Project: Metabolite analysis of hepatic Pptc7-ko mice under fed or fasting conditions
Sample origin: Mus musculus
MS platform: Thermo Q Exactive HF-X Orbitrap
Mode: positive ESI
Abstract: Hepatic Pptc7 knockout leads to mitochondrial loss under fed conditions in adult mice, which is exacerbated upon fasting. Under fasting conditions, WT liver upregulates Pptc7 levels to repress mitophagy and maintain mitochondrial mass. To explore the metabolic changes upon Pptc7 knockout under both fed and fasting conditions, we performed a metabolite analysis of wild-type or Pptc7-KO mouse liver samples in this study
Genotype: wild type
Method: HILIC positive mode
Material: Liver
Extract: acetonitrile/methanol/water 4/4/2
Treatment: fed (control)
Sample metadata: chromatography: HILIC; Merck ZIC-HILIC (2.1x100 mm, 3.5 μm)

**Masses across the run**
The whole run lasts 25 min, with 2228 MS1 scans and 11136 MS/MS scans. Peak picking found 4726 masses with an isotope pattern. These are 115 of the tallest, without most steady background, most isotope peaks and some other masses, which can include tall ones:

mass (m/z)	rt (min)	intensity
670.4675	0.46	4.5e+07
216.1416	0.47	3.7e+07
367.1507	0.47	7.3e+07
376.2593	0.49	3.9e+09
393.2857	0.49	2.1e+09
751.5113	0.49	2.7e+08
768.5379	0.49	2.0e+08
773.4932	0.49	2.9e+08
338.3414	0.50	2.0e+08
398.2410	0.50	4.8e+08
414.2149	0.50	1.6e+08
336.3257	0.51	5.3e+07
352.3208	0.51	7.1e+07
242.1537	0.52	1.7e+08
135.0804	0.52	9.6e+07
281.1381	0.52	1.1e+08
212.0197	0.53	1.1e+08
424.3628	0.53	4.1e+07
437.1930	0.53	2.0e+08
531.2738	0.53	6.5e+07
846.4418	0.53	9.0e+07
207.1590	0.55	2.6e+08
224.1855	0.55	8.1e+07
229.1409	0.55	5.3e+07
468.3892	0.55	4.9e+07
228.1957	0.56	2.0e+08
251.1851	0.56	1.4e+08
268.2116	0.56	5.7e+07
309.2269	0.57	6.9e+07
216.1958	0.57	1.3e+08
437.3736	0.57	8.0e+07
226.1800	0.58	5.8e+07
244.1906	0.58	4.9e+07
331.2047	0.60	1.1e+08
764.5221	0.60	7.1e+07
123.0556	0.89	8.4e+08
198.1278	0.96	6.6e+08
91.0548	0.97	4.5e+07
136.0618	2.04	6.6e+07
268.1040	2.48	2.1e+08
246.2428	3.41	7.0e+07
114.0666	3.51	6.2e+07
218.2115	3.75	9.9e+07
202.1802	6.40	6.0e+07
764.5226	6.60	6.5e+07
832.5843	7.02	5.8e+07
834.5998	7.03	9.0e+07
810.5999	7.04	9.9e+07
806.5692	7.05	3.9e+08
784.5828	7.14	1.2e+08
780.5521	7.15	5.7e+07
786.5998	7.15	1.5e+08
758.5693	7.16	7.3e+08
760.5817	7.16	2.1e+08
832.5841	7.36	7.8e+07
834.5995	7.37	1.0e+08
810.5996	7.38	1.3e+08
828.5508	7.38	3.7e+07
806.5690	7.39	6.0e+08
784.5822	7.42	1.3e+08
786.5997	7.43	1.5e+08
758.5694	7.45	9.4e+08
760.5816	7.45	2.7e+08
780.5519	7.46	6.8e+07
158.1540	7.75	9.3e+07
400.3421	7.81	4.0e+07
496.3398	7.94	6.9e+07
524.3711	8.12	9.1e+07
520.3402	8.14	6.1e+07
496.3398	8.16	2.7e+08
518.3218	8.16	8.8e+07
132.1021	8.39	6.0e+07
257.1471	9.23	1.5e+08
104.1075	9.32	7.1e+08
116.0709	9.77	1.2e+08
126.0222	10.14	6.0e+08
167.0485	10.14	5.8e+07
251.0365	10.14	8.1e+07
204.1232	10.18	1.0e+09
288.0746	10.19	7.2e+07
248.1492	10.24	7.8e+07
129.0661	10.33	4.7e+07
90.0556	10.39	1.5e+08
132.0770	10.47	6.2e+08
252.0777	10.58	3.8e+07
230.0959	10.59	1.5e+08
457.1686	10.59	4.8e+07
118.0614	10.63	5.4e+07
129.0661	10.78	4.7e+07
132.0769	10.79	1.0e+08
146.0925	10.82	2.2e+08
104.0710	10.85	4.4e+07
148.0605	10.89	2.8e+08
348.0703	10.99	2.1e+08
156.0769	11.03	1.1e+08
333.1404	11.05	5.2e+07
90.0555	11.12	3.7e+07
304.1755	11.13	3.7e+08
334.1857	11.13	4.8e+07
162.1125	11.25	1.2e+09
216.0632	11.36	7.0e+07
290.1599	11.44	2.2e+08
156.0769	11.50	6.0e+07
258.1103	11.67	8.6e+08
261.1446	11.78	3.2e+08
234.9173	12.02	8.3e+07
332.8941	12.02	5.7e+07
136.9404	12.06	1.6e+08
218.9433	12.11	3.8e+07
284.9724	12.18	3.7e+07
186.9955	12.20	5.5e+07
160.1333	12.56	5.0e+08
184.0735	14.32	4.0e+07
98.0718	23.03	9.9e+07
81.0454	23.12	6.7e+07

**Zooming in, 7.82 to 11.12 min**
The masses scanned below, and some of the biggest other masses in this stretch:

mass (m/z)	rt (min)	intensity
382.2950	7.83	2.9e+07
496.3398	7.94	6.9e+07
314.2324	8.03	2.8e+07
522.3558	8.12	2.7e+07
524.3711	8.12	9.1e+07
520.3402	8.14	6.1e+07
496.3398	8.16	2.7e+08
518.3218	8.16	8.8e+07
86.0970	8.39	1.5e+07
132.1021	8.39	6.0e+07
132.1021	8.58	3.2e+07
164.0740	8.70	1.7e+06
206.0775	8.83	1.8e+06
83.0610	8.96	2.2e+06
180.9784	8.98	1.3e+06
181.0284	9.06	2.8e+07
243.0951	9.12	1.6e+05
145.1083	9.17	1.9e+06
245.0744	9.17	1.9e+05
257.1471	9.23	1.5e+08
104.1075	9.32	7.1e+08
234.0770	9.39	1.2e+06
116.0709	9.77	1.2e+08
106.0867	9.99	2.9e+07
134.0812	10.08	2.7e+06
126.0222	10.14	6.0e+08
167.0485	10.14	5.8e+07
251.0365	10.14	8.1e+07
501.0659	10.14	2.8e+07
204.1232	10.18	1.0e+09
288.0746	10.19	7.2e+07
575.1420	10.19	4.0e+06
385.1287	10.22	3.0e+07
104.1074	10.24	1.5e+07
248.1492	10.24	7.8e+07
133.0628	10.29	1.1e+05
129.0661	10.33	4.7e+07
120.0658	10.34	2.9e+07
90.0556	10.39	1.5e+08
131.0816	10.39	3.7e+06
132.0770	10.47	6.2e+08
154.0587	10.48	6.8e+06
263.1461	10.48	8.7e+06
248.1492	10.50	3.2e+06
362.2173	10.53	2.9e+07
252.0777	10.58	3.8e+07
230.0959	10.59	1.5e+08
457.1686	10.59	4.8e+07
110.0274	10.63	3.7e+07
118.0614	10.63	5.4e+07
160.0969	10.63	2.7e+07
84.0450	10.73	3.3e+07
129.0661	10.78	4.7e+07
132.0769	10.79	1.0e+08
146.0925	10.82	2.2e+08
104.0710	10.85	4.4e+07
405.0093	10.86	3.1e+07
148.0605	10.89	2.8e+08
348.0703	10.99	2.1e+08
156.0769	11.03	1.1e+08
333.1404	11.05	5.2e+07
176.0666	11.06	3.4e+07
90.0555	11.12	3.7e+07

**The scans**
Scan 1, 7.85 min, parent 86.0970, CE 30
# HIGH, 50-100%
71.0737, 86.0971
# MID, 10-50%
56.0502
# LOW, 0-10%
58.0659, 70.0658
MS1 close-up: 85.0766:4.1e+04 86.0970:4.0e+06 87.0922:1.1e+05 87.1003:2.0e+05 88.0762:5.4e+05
Ion formula probably C5H12N+.
Structure candidates, most likely first: n,n,n-trimethylethenaminium, C=C[N+](C)(C)C as [M]+ 0.17; diethyl(methanidylidene)azanium, [CH-]=[N+](CC)CC as [M+H]+ 0.07; N-ethenyl-N-methylethanamine, C=CN(C)CC as [M+H]+ 0.03; other 0.73
Assigned peaks: 56.0502: C3H6N+ (loss of C2H6); 86.0971: C5H12N+ precursor

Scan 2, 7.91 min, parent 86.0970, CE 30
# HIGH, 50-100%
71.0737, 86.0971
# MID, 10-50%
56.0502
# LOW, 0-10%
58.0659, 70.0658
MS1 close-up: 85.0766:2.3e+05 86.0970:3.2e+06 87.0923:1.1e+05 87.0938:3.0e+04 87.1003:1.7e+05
Ion formula probably C5H12N+.
Structure candidates, most likely first: n,n,n-trimethylethenaminium, C=C[N+](C)(C)C as [M]+ 0.17; diethyl(methanidylidene)azanium, [CH-]=[N+](CC)CC as [M+H]+ 0.07; N-ethenyl-N-methylethanamine, C=CN(C)CC as [M+H]+ 0.03; other 0.73
Assigned peaks: 56.0502: C3H6N+ (loss of C2H6); 86.0971: C5H12N+ precursor

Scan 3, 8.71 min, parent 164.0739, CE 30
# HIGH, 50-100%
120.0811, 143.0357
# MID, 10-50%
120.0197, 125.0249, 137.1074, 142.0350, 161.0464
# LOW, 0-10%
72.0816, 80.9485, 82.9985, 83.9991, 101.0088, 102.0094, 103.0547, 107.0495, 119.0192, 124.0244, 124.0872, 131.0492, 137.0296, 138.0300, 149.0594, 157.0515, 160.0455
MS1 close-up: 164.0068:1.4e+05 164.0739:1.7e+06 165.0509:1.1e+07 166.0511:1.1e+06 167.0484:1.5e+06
Ion formula probably C6H14NO2S+. This scan alone may not settle the call. Much of the strong signal is not assigned to this ion.

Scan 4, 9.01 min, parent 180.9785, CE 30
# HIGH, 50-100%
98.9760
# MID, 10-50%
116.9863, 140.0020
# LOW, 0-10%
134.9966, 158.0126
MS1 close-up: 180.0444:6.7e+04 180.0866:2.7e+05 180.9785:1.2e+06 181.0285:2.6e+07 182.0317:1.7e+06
Reads as inorganic or metal-containing ion. The spectrum may be mixed.

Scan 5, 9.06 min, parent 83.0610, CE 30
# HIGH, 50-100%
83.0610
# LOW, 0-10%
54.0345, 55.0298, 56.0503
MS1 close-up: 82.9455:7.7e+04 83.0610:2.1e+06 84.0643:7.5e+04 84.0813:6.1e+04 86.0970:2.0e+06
Ion formula probably C4H7N2+. Class: Azoles.
Structure candidates for C4H6N2 [M+H]+, most likely first: Fomepizole, Cc1cn[nH]c1 0.32; 4-methylimidazole, Cc1cnc[nH]1 0.12; 1-Methylimidazole, Cn1ccnc1 0.04; 2-Methylimidazole, Cc1ncc[nH]1 0.04; other 0.48
Assigned peaks: 54.0345: C3H4N+ (loss of CH3N); 55.0298: C2H3N2+ (loss of C2H4); 56.0503: C3H6N+ (loss of HCN); 83.0610: C4H7N2+ precursor

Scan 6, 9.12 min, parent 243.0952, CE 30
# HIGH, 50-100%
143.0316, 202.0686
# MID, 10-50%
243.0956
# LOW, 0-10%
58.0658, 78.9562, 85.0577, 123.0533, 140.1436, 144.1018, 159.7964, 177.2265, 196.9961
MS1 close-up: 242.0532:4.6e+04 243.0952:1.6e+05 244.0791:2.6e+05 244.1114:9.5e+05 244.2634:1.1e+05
Low-mass fragments fit 58.0658 C3H8N+. Formula: undetermined. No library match.

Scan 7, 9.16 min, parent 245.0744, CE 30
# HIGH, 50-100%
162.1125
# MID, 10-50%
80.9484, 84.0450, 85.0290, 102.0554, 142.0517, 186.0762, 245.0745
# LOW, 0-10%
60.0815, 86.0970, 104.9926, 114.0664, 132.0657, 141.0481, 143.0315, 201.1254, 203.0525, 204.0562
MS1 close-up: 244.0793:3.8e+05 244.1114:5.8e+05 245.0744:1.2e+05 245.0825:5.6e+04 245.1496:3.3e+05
Low-mass fragments fit 102.0554 C4H8NO2+, 85.0290 C4H5O2+, 84.0450 C4H6NO+. Commonly read as 84.0450 (glutamate or glutamine fragment), though other structures fit. Formula: undetermined. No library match. The spectrum may be mixed.

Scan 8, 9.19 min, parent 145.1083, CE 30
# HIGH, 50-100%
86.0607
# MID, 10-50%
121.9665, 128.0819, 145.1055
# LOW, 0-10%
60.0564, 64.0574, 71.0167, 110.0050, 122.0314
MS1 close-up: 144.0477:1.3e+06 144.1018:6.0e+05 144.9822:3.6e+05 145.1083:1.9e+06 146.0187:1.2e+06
[M+H]+ of C5H12N4O, probably 4-guanidinobutanamide, NC(=O)CCCN=C(N)N.
Structure candidates for C5H12N4O [M+H]+, most likely first: 4-guanidinobutanamide, NC(=O)CCCN=C(N)N 0.81; other 0.19
Assigned peaks: 86.0607: C4H8NO+ (loss of CH5N3); 128.0819: C5H10N3O+ (loss of NH3)

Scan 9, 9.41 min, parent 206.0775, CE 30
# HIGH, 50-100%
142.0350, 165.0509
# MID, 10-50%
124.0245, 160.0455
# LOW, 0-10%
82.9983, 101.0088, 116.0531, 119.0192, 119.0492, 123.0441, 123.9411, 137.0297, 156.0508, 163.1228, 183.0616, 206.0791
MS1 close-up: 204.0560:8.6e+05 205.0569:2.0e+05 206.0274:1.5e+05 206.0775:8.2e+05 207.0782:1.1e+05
Likely magnesium adduct ion: MgC8H12N3O2+.

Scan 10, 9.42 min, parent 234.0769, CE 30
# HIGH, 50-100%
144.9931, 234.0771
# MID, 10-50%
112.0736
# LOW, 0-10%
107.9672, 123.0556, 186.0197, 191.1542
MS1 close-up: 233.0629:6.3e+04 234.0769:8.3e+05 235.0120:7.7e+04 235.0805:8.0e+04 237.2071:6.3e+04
Tentatively C[N+](C)(CCO)CCCS(=O)(=O)[O-] (C7H17NO4S, [M+Na]+).
Structure candidates for C7H17NO4S [M+Na]+, most likely first: C[N+](C)(CCO)CCCS(=O)(=O)[O-] 0.53; other 0.47
Assigned peaks: 112.0736: C4H11NNaO+ (loss of C3H6O3S); 144.9931: C3H6NaO3S+ (loss of C4H11NO); 234.0771: C7H17NNaO4S+ precursor

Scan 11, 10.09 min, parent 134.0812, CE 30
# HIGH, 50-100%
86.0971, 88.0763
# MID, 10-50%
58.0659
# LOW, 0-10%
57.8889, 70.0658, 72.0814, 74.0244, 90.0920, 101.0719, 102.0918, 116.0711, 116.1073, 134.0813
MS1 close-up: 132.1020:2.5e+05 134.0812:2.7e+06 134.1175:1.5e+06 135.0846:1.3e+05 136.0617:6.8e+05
C5H12NO3+; most likely C5H11NO3 as [M+H]+. No structure assigned.
Assigned peaks: 58.0659: C3H8N+ (loss of C2H4O3); 70.0658: C4H8N+ (loss of CH2O2 + H2O); 72.0814: C4H10N+ (loss of CH2O3); 74.0244: C2H4NO2+ (loss of C3H8O); 88.0763: C4H10NO+ (loss of CH2O2); 90.0920: C4H12NO+ (loss of CO2); 134.0813: C5H12NO3+ precursor

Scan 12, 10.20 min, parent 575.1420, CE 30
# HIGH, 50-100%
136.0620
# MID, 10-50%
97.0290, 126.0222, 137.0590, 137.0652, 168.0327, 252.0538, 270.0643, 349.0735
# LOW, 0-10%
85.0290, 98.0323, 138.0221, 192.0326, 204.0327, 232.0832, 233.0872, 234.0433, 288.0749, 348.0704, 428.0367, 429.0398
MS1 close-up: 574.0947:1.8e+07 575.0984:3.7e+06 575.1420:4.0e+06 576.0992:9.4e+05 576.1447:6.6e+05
Ion formula probably C16H35N2O16S2+. This ion alone may not settle the call.

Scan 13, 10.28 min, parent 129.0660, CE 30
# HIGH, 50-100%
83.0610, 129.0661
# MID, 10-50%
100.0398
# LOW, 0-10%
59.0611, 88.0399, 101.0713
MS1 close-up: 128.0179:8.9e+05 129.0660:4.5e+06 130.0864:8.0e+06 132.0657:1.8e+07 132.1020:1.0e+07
C5H9N2O2+; most likely C5H8N2O2 as [M+H]+. No structure assigned. Class: Carboxylic acids and derivatives.
Structure candidates for C5H8N2O2 [M+H]+, most likely first: 1,2,5,6-tetrahydropyrimidine-6-carboxylic acid, O=C(O)C1CC=NCN1 0.10; 1,2,3,6-tetrahydropyrazine-2-carboxylic acid, O=C(O)C1CN=CCN1 0.08; other 0.82
Assigned peaks: 59.0611: C2H7N2+ (loss of C3H2O2); 83.0610: C4H7N2+ (loss of CH2O2); 88.0399: C3H6NO2+ (loss of C2H3N); 100.0398: C4H6NO2+ (loss of CH3N); 101.0713: C4H9N2O+ (loss of CO); 129.0661: C5H9N2O2+ precursor

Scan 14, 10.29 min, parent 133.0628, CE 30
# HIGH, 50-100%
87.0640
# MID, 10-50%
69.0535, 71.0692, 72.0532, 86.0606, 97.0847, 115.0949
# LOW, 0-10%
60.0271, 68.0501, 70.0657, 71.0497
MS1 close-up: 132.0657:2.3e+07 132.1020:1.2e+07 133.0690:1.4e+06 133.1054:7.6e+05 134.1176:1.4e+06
Low-mass fragments fit 86.0606 C4H8NO+, 71.0497 C4H7O+, 70.0657 C4H8N+, 68.0501 C4H6N+. Formula: undetermined. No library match. The spectrum may be mixed.

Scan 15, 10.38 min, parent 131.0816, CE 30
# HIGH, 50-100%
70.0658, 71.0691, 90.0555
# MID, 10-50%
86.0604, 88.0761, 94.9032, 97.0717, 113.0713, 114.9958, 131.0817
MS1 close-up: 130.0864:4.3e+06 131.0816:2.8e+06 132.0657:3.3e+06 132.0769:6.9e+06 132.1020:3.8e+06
Composition C5H11N2O2+; not identified further.
Assigned peaks: 70.0658: C4H8N+ (loss of CH3NO2); 86.0604: C4H8NO+ (loss of CH3NO); 88.0761: C4H10NO+ (loss of HNCO); 90.0555: C3H8NO2+ (loss of C2H3N); 113.0713: C5H9N2O+ (loss of H2O); 131.0817: C5H11N2O2+ precursor

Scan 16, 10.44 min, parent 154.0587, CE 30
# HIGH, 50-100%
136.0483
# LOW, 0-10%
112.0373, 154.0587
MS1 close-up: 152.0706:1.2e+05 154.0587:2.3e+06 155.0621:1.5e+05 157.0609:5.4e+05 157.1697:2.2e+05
[M+Na]+ of C4H9N3O2, probably Creatine, CN(CC(=O)O)C(=N)N.
Structure candidates for C4H9N3O2 [M+Na]+, most likely first: Creatine, CN(CC(=O)O)C(=N)N 0.75; 2-carbamimidamidopropanoic acid, CC(NC(=N)N)C(=O)O 0.06; other 0.19
Assigned peaks: 136.0483: C4H7N3NaO+ (loss of H2O); 154.0587: C4H9N3NaO2+ precursor

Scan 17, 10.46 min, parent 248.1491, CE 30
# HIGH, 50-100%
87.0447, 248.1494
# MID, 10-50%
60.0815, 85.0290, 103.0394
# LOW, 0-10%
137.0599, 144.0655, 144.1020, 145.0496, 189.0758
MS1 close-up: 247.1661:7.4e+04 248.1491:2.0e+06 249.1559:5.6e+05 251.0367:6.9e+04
[M+H]+ of CAR 4:0;O, C11H21NO5 (rule-based lipid annotation).
Assigned peaks: 60.0815: C3H10N+ (loss of C8H12O5); 85.0290: C4H5O2+ (loss of C7H17NO3); 87.0447: C4H7O2+ (loss of C7H15NO3); 103.0394: C4H7O3+ (loss of C7H15NO2); 144.1020: C7H14NO2+ (loss of C4H8O3); 189.0758: C8H13O5+ (loss of C3H9N); 248.1494: C11H22NO5+ precursor

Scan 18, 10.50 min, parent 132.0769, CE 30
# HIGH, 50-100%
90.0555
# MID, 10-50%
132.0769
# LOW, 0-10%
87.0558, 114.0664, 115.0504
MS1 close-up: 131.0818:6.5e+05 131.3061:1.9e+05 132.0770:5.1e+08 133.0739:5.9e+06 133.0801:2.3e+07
Appears at about the same time as scan 16, and together they fit one molecule, C4H9N3O2, as [M+Na]+ there and [M+H]+ here. [M+H]+ of C4H9N3O2; a weak lead is Creatine, CN(CC(=O)O)C(=N)N or something close to it.
Structure candidates for C4H9N3O2 [M+H]+, most likely first: Creatine, CN(CC(=O)O)C(=N)N 0.43; other 0.57
Assigned peaks: 87.0558: C3H7N2O+ (loss of CH3NO); 90.0555: C3H8NO2+ (loss of CH2N2); 132.0769: C4H10N3O2+ precursor

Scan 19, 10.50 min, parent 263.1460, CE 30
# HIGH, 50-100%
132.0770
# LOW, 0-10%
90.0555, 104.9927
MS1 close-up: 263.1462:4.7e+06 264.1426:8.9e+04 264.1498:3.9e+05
Appears at about the same time as scan 16, and together they fit one molecule, C4H9N3O2, as [M+Na]+ there and [2M+H]+ here. That would make the ion C8H19N6O4+.
Assigned peaks: 90.0555: C3H8NO2+ (loss of C5H11N5O2); 132.0770: C4H10N3O2+ (loss of C4H9N3O2)

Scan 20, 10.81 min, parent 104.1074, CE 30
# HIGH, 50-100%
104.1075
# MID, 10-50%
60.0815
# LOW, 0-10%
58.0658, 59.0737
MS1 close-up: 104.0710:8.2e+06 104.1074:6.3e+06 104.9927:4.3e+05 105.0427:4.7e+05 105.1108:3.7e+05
[M]+ of C5H14NO: Choline, C[N+](C)(C)CCO.
Structure candidates for C5H14NO [M]+, most likely first: Choline, C[N+](C)(C)CCO 0.93; other 0.07
Assigned peaks: 58.0658: C3H8N+ dimethyliminium; 60.0815: C3H10N+ protonated trimethylamine; 104.1075: C5H14NO+ precursor

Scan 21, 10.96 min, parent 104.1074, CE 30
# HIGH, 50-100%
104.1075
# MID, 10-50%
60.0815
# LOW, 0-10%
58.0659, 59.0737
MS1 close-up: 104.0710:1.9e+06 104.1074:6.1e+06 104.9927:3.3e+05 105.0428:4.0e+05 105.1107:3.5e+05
[M]+ of C5H14NO: Choline, C[N+](C)(C)CCO.
Structure candidates for C5H14NO [M]+, most likely first: Choline, C[N+](C)(C)CCO 0.93; other 0.07
Assigned peaks: 58.0659: C3H8N+ dimethyliminium; 60.0815: C3H10N+ protonated trimethylamine; 104.1075: C5H14NO+ precursor

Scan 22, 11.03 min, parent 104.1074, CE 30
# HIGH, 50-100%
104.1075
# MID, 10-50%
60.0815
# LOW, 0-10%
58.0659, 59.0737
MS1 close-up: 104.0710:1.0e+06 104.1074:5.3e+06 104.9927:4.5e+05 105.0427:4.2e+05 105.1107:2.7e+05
[M]+ of C5H14NO: Choline, C[N+](C)(C)CCO. Class: Organonitrogen compounds.
Structure candidates for C5H14NO [M]+, most likely first: Choline, C[N+](C)(C)CCO 0.93; other 0.07
Assigned peaks: 58.0659: C3H8N+ dimethyliminium; 60.0815: C3H10N+ protonated trimethylamine; 104.1075: C5H14NO+ precursor

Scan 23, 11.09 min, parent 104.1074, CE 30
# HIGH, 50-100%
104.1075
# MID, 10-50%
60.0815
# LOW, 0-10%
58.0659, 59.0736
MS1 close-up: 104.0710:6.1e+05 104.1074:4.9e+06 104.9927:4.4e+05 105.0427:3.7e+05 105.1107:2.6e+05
[M]+ of C5H14NO: Choline, C[N+](C)(C)CCO.
Structure candidates for C5H14NO [M]+, most likely first: Choline, C[N+](C)(C)CCO 0.93; other 0.07
Assigned peaks: 58.0659: C3H8N+ dimethyliminium; 60.0815: C3H10N+ protonated trimethylamine; 104.1075: C5H14NO+ precursor

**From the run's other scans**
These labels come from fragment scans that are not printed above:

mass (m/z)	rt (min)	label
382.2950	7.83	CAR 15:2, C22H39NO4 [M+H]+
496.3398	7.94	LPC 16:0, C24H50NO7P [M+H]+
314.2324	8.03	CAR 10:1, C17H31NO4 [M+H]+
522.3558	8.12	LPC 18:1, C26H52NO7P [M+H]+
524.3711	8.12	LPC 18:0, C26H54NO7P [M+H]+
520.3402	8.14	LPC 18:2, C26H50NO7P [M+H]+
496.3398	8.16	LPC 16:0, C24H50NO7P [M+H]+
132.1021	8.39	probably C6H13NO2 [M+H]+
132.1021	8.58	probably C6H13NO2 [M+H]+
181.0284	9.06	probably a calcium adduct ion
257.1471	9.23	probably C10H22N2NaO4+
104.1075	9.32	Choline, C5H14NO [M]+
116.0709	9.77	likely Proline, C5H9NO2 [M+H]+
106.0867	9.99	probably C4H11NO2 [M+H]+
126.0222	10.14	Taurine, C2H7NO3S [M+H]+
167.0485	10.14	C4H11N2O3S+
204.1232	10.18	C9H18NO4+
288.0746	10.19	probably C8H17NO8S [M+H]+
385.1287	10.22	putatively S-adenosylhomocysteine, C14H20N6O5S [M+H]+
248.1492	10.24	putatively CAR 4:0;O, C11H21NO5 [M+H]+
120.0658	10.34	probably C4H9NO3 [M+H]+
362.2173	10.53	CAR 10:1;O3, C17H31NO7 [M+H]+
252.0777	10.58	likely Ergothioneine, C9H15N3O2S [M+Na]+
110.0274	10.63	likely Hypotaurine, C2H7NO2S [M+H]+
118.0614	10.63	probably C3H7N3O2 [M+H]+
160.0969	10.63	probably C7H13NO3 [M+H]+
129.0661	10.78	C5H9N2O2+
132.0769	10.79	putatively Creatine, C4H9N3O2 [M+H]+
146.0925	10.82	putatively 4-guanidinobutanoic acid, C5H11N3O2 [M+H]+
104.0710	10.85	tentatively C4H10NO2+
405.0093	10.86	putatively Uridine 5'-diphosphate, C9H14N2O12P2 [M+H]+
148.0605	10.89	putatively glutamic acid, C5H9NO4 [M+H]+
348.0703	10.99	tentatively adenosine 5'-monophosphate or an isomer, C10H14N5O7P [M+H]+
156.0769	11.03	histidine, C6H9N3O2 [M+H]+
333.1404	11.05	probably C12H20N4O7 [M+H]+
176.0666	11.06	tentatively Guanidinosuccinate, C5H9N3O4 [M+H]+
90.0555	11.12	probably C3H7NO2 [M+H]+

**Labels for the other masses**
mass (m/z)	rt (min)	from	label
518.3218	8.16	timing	probably [M+Na]+ of the molecule that gives 496.3398 (LPC 16:0)
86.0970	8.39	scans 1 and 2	tentatively C5H12N+
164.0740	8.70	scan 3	tentatively C6H14NO2S+ (the spectrum may be mixed)
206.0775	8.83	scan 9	probably a magnesium adduct ion
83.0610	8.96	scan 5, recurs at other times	tentatively C4H7N2+ (perhaps background, or a peak's tail)
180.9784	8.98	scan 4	probably an inorganic or metal-containing ion
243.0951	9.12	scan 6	unknown
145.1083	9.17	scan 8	likely 4-guanidinobutanamide, C5H12N4O [M+H]+
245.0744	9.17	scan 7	unknown
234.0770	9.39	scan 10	tentatively C[N+](C)(CCO)CCCS(=O)(=O)[O-], C7H17NO4S [M+Na]+, usually a lab contaminant
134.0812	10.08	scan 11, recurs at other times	probably C5H11NO3 [M+H]+ (perhaps background, or a peak's tail)
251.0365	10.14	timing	probably [2M+H]+ of the molecule that gives 126.0222 (Taurine)
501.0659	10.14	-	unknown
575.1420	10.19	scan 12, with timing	probably [2M+H]+ of the molecule that gives 288.0746 (C8H17NO8S)
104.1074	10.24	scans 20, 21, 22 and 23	Choline, C5H14NO [M]+
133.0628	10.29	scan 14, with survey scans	probably an isotope peak of 132.0657
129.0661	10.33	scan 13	probably C5H8N2O2 [M+H]+
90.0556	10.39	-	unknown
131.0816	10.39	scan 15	C5H11N2O2+
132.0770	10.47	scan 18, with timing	probably [M+H]+ of the molecule that gives 154.0587 (likely Creatine)
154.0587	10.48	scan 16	likely Creatine, C4H9N3O2 [M+Na]+
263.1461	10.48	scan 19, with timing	probably [2M+H]+ of the molecule that gives 154.0587 (likely Creatine)
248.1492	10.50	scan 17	CAR 4:0;O, C11H21NO5 [M+H]+
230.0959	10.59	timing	probably [M+H]+ of the molecule that gives 252.0777 (likely Ergothioneine)
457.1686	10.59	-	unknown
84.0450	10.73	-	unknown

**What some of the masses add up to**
- At 8.16 min, 2 masses probably come from one molecule, LPC 16:0 (C24H50NO7P): 496.3398 [M+H]+ and 518.3218 [M+Na]+.
- At 10.14 min, 2 masses probably come from one molecule, Taurine (C2H7NO3S): 126.0222 [M+H]+ and 251.0365 [2M+H]+.
- At 10.19 min, 2 masses probably come from one molecule, C8H17NO8S: 288.0746 [M+H]+ and 575.1420 [2M+H]+.
- At 10.48 min, 3 masses probably come from one molecule, likely Creatine (C4H9N3O2): 154.0587 [M+Na]+, 132.0770 [M+H]+ and 263.1461 [2M+H]+.
- At 10.58 min, 2 masses probably come from one molecule, likely Ergothioneine (C9H15N3O2S): 252.0777 [M+Na]+ and 230.0959 [M+H]+.